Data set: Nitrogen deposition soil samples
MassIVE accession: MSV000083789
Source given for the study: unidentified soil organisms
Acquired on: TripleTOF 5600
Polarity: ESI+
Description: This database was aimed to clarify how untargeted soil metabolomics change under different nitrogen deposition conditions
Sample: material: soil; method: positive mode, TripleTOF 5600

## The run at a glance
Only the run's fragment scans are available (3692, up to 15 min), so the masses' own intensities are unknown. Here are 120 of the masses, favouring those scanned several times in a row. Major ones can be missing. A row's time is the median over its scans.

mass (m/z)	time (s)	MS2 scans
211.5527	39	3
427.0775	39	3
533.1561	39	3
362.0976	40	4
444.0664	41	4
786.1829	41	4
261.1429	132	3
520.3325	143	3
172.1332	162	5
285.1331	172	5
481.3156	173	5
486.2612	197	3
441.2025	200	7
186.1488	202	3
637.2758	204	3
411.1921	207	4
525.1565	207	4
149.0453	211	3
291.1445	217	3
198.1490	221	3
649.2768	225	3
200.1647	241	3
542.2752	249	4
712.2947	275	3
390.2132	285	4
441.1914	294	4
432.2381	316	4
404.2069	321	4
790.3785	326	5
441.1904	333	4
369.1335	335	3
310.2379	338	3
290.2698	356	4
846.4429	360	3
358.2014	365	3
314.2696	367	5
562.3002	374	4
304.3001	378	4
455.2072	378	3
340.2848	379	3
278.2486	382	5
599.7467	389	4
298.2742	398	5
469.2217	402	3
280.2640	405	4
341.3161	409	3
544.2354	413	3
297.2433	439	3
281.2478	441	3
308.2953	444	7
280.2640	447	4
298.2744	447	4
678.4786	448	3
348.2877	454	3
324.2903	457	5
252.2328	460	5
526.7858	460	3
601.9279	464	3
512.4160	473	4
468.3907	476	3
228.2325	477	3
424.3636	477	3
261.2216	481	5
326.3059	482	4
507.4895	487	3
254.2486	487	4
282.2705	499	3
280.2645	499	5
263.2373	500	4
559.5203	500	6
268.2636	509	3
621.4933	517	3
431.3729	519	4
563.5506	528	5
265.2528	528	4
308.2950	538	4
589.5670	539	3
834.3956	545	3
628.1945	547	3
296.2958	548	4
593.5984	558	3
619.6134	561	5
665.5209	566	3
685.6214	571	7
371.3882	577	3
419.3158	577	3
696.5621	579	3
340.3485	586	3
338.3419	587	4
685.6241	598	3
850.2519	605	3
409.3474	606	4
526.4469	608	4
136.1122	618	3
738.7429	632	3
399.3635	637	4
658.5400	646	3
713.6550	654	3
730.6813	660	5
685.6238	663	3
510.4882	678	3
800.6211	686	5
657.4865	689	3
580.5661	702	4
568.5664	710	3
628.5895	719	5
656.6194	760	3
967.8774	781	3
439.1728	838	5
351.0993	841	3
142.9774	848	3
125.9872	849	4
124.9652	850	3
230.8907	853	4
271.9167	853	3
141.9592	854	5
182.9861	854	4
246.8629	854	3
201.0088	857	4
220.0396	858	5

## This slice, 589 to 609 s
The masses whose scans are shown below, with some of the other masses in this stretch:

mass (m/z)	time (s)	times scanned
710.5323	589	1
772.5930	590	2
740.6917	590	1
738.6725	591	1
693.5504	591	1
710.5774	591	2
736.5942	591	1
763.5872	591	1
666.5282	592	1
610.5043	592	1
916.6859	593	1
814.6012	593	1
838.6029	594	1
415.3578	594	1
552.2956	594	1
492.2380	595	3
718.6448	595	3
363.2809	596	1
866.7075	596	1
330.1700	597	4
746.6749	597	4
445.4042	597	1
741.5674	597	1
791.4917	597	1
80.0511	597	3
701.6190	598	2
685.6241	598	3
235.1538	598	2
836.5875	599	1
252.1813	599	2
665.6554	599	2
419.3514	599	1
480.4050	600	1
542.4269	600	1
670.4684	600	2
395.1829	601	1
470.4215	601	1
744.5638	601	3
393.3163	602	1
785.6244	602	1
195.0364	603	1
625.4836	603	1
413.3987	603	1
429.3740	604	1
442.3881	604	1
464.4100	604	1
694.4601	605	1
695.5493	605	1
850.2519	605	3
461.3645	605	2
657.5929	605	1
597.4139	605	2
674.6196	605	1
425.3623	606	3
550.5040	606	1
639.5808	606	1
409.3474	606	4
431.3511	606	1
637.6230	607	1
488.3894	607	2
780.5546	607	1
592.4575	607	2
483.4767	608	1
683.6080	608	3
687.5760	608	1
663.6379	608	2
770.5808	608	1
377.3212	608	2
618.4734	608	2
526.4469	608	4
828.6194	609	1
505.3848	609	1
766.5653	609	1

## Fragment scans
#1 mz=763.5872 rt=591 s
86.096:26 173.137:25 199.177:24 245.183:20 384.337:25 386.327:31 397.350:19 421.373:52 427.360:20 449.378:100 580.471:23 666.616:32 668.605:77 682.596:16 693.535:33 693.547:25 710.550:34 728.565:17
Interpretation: Fragments with one fitting formula: 86.096 C5H12N+. Formula: undetermined. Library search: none.

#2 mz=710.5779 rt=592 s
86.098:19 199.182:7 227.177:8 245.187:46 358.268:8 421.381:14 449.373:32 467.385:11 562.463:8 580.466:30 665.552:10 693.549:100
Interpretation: Mass differences fit NH3 to 693.549. Assigned ions: 693.549 C39H73N4O6+, 245.187 C12H25N2O3+. Tentative composition C39H76N5O6+. (p = 0.65)

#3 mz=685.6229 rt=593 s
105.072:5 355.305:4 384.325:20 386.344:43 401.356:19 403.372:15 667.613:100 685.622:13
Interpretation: Mass differences fit H2O to 667.613. Peaks explained: 667.613 C44H79N2O2+, 386.344 C26H44NO+. C44H81N2O3+; most likely C44H80N2O3 as [M+H]+. No structure assigned. (p = 0.88). Class: Fatty Acyls.
Ranked candidates for C44H80N2O3 [M+H]+: CCCCCCCCCCCCCCCCCC(=O)NCc1cccc(CNC(=O)CCCCCCCCCCC(O)CCCCCC)c1, p=0.23 | CCCCCCCCCCCCCCCCCC(=O)NCc1cccc(CNC(=O)CCCCCCCCCCCCCCCCCO)c1 (in silico), p=0.03 | something else, p=0.74

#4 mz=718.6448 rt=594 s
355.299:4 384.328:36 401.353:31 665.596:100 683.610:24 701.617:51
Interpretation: Mass differences fit NH3 to 701.617, H2O + NH3 to 683.610. Fragment formulas: 701.617 C44H81N2O4+, 665.596 C44H77N2O2+. C44H84N3O4+; most likely C44H80N2O4 as [M+NH4]+. No structure assigned. (p = 0.72)

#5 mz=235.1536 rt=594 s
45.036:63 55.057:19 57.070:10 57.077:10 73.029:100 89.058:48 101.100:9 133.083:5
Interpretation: The ion is C11H23O5+. Another ion of the same compound would help confirm this.

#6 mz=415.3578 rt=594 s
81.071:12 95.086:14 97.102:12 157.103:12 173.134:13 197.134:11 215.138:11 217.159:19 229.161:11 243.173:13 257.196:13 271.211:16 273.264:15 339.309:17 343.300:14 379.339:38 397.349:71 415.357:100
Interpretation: Assigned product ions: 397.349 C28H45O+, 379.339 C28H43+, 343.300 C24H39O+, 217.159 C15H21O+. The ion is C28H47O2+. (p = 0.99) Class: Steroids and steroid derivatives.

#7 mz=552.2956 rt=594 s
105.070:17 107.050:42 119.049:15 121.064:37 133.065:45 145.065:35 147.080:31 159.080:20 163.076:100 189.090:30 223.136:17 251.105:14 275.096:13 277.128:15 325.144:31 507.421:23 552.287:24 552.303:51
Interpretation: Tentative composition C32H42NO7+. This scan alone may not settle the call. (p = 0.77)

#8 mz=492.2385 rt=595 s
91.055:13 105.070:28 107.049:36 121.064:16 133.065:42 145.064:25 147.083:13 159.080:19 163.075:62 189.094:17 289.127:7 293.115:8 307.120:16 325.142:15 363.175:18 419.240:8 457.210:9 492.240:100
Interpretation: Assigned ions: 163.075 C10H11O2+, 133.065 C9H9O+. C29H34NO6+; most likely C29H30O6 as [M+NH4]+. No structure assigned. (p = 0.94).
Ranked candidates for C29H30O6 [M+NH4]+: c1ccc(OCC2CO2)c(Cc2cccc(Cc3ccccc3OCC3CO3)c2OCC2CO2)c1, p=0.09 | CC(c1ccc(OCC2CO2)cc1)(c1ccc(OCC2CO2)cc1)c1ccc(OCC2CO2)cc1, p=0.06 | c1cc(OCC2CO2)ccc1Cc1ccc(Cc2ccc(OCC3CO3)cc2)c(OCC2CO2)c1, p=0.04 | something else, p=0.81

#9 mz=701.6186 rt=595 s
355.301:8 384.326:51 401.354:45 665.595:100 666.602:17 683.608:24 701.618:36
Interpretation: Mass differences fit H2O to 683.608, 2 H2O to 665.595. Fragments: 665.595 C44H77N2O2+, 401.354 C26H45N2O+, 384.326 C26H42NO+. Tentatively CCCCCCC(O)CCCCCCCCCCC(=O)NCc1cccc(CNC(=O)CCCCCCCCCCC(O)CCCCCC)c1 or a related isomer (C44H80N2O4, [M+H]+). (p = 0.55)

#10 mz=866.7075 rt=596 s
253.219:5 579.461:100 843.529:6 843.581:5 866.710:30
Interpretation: Tentative composition C58H92NO4+. Another ion of the same compound would help confirm this. (p = 0.70)

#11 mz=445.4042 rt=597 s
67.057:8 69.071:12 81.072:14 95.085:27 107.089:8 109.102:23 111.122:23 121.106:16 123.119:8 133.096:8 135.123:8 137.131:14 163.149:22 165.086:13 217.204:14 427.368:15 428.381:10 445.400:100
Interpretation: Mass differences fit NH3 to 428.381. Fragments with one fitting formula: 133.096 C5H13N2O2+, 109.102 C8H13+, 69.071 C5H9+. Formula: undetermined. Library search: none.

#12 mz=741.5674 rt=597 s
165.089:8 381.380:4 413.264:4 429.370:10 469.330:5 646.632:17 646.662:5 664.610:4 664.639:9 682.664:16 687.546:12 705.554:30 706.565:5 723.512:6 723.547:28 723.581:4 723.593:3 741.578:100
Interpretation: Tentative composition C46H77O7+.

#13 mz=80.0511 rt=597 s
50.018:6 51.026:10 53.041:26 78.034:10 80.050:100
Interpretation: Mass differences fit HCN to 53.041. The ion is C5H6N+.

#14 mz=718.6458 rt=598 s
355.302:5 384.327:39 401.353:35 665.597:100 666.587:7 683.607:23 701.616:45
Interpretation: Mass differences fit NH3 to 701.616, H2O + NH3 to 683.607. Peaks explained: 701.616 C44H81N2O4+, 665.597 C44H77N2O2+, 384.327 C26H42NO+. C44H84N3O4+; most likely C44H80N2O4 as [M+NH4]+. No structure assigned. (p = 0.72)

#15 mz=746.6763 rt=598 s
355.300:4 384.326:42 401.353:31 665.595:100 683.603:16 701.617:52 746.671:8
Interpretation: Mass differences fit C2H7N to 701.617. Tentative composition C46H88N3O4+. Another ion of the same compound would help confirm this. (p = 0.56)

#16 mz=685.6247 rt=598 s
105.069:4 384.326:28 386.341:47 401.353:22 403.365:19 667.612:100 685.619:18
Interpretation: Mass differences fit H2O to 667.612. Fragment formulas: 667.612 C44H79N2O2+, 386.341 C26H44NO+, 384.326 C26H42NO+. C44H81N2O3+; most likely C44H80N2O3 as [M+H]+. No structure assigned. (p = 0.88). Class: Fatty Acyls.
Ranked candidates for C44H80N2O3 [M+H]+: CCCCCCCCCCCCCCCCCC(=O)NCc1cccc(CNC(=O)CCCCCCCCCCC(O)CCCCCC)c1, p=0.23 | CCCCCCCCCCCCCCCCCC(=O)NCc1cccc(CNC(=O)CCCCCCCCCCCCCCCCCO)c1 (in silico), p=0.03 | something else, p=0.74

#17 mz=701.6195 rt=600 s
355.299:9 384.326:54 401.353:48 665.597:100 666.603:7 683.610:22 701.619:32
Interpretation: Mass differences fit H2O to 683.610, 2 H2O to 665.597. Fragment formulas: 665.597 C44H77N2O2+, 401.353 C26H45N2O+, 384.326 C26H42NO+. Tentatively CCCCCCC(O)CCCCCCCCCCC(=O)NCc1cccc(CNC(=O)CCCCCCCCCCC(O)CCCCCC)c1 or a related isomer (C44H80N2O4, [M+H]+). (p = 0.55) Class: Fatty Acyls.

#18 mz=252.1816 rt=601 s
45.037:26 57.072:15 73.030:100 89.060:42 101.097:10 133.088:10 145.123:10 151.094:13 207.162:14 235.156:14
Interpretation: Mass differences fit NH3 to 235.156. The ion is C11H26NO5+. Another ion of the same compound would help confirm this. Some main peaks are unassigned, so the spectrum may be mixed.

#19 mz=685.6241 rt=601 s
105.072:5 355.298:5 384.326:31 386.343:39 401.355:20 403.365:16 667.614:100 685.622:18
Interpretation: Mass differences fit H2O to 667.614. Peaks explained: 667.614 C44H79N2O2+, 401.355 C26H45N2O+, 386.343 C26H44NO+, 384.326 C26H42NO+. C44H81N2O3+; most likely C44H80N2O3 as [M+H]+. No structure assigned. (p = 0.88). Class: Fatty Acyls.
Ranked candidates for C44H80N2O3 [M+H]+: CCCCCCCCCCCCCCCCCC(=O)NCc1cccc(CNC(=O)CCCCCCCCCCC(O)CCCCCC)c1, p=0.23 | CCCCCCCCCCCCCCCCCC(=O)NCc1cccc(CNC(=O)CCCCCCCCCCCCCCCCCO)c1 (in silico), p=0.03 | something else, p=0.74

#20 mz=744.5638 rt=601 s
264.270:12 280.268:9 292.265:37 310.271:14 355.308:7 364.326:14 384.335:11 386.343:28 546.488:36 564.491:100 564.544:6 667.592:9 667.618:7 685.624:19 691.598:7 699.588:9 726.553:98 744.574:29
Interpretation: Mass differences fit H2O to 726.553. Likely the lipid HexCer 35:2;O4 (C41H77NO10, [M+H]+). This scan alone may not settle the call. (p = 0.88)

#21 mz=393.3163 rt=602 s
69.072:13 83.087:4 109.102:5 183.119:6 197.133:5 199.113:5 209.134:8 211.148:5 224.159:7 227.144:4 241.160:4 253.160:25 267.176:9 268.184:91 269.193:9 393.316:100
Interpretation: Assigned ions: 269.193 C19H25O+, 267.176 C19H23O+, 253.160 C18H21O+, 211.148 C16H19+, 209.134 C16H17+, 183.119 C14H15+. The ion is C28H41O+. (p = 0.95)

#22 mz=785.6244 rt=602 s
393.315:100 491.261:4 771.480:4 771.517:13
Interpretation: Tentative composition C56H81O2+. (p = 0.81)

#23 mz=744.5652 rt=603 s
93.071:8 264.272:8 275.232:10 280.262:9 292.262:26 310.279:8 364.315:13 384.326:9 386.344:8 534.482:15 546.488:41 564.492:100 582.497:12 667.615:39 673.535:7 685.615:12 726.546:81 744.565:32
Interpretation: Fragment formulas: 546.488 C35H64NO3+, 384.326 C26H42NO+, 292.262 C19H34NO+. Likely the lipid HexCer 35:2;O4 (C41H77NO10, [M+H]+). (p = 0.89)

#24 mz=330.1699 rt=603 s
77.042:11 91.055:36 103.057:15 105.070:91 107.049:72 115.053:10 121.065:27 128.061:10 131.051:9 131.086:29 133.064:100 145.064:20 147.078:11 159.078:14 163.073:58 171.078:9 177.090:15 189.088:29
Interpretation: Tentative composition C19H24NO4+. Another ion of the same compound would help confirm this. (p = 0.77)

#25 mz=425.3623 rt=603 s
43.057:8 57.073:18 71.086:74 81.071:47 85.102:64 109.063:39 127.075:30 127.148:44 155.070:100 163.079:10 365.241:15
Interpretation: Assigned ions: 155.070 C8H11O3+, 71.086 C5H11+. [M+H]+ of DINCH (C26H48O4); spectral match. CC(C)CCCCCCOC(=O)C1CCCCC1C(=O)OCCCCCCC(C)C No standard was run, so an isomer is possible.

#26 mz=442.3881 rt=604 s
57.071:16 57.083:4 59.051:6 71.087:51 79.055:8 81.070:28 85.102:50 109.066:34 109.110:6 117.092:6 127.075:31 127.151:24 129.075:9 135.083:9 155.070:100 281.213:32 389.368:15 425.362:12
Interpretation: Comes out with scan 25, and together they fit one molecule, C26H48O4, as [M+H]+ there and [M+NH4]+ here. The ion is then C26H52NO4+.

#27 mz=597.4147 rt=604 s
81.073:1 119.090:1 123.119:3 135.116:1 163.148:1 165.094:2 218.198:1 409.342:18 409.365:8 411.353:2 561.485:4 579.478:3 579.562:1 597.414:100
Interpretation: Tentative composition C35H58NaO6+. Another ion of the same compound would help confirm this. (p = 0.83)

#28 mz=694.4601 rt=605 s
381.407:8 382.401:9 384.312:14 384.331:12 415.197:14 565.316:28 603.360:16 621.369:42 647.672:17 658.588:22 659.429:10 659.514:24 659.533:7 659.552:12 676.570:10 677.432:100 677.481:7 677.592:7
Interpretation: Mass differences fit NH3 to 677.432. Formula: undetermined. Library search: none.

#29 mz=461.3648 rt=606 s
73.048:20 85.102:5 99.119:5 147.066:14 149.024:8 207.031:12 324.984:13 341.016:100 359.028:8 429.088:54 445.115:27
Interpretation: Likely siloxane background ion. (p = 0.95)

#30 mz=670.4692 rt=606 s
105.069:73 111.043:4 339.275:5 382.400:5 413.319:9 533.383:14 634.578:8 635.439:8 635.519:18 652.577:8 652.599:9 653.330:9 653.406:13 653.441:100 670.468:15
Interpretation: Mass differences fit NH3 to 653.441. Formula: undetermined. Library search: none.

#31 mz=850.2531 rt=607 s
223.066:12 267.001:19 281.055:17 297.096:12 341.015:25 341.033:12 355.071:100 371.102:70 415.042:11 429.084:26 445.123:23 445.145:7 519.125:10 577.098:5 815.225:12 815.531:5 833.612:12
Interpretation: Likely siloxane background ion. (p = 0.95)

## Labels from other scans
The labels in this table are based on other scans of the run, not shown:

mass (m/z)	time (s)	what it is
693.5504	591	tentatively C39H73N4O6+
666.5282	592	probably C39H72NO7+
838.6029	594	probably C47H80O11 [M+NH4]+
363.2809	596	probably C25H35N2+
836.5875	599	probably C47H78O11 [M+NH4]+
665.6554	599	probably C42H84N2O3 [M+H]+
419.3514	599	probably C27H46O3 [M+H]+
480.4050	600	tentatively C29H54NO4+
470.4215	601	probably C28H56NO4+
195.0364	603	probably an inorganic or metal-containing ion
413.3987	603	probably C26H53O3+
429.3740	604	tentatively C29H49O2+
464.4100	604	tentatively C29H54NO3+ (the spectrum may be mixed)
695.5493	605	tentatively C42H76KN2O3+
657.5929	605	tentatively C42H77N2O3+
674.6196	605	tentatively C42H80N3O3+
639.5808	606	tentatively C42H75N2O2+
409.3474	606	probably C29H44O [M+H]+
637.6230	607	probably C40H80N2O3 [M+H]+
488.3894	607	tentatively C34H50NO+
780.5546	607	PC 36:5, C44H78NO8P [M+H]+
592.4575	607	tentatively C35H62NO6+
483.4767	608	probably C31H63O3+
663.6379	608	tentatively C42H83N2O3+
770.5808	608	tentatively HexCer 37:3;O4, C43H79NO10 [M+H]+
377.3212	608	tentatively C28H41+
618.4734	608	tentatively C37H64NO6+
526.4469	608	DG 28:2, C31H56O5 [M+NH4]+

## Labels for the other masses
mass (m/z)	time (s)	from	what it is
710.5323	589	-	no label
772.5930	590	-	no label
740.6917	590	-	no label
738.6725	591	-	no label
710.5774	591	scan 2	tentatively C39H76N5O6+
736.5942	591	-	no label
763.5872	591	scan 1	no label
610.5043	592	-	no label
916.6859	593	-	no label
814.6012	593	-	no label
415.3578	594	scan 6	C28H47O2+
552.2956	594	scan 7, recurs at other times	tentatively C32H42NO7+ (perhaps background, or a peak's tail)
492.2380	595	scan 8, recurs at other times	probably C29H30O6 [M+NH4]+ (perhaps background, or a peak's tail)
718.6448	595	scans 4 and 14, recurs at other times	probably C44H80N2O4 [M+NH4]+ (perhaps background, or a peak's tail)
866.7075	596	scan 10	tentatively C58H92NO4+
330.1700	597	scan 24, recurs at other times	tentatively C19H24NO4+ (perhaps background, or a peak's tail)
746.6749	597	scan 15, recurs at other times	tentatively C46H88N3O4+ (perhaps background, or a peak's tail)
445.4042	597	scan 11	no label
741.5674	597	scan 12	tentatively C46H77O7+
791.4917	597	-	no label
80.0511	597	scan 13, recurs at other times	probably C5H6N+ (perhaps background, or a peak's tail)
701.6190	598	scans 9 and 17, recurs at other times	tentatively CCCCCCC(O)CCCCCCCCCCC(=O)NCc1cccc(CNC(=O)CCCCCCCCCCC(O)CCCCCC)c1 or an isomer, C44H80N2O4 [M+H]+, usually a lab contaminant (perhaps background, or a peak's tail)
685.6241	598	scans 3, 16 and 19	probably C44H80N2O3 [M+H]+
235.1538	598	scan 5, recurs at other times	probably C11H23O5+ (perhaps background, or a peak's tail)
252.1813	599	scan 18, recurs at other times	probably C11H26NO5+ (the spectrum may be mixed) (perhaps background, or a peak's tail)
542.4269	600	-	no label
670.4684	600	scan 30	no label
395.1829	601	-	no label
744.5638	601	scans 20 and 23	likely HexCer 35:2;O4, C41H77NO10 [M+H]+
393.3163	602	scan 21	C28H41O+
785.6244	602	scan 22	tentatively C56H81O2+
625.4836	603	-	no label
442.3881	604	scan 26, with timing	probably [M+NH4]+ of the molecule that gives 425.3623 (putatively DINCH), usually a lab contaminant
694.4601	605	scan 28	no label
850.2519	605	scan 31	probably a siloxane background ion
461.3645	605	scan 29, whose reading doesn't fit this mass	no label
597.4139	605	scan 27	tentatively C35H58NaO6+
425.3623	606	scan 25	putatively DINCH, C26H48O4 [M+H]+, usually a lab contaminant
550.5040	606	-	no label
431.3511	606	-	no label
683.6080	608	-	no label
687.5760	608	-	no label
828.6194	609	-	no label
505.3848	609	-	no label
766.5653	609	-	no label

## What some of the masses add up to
- At 606 s, 2 masses probably come from one molecule, putatively DINCH (C26H48O4), usually a lab contaminant: 425.3623 [M+H]+ and 442.3881 [M+NH4]+.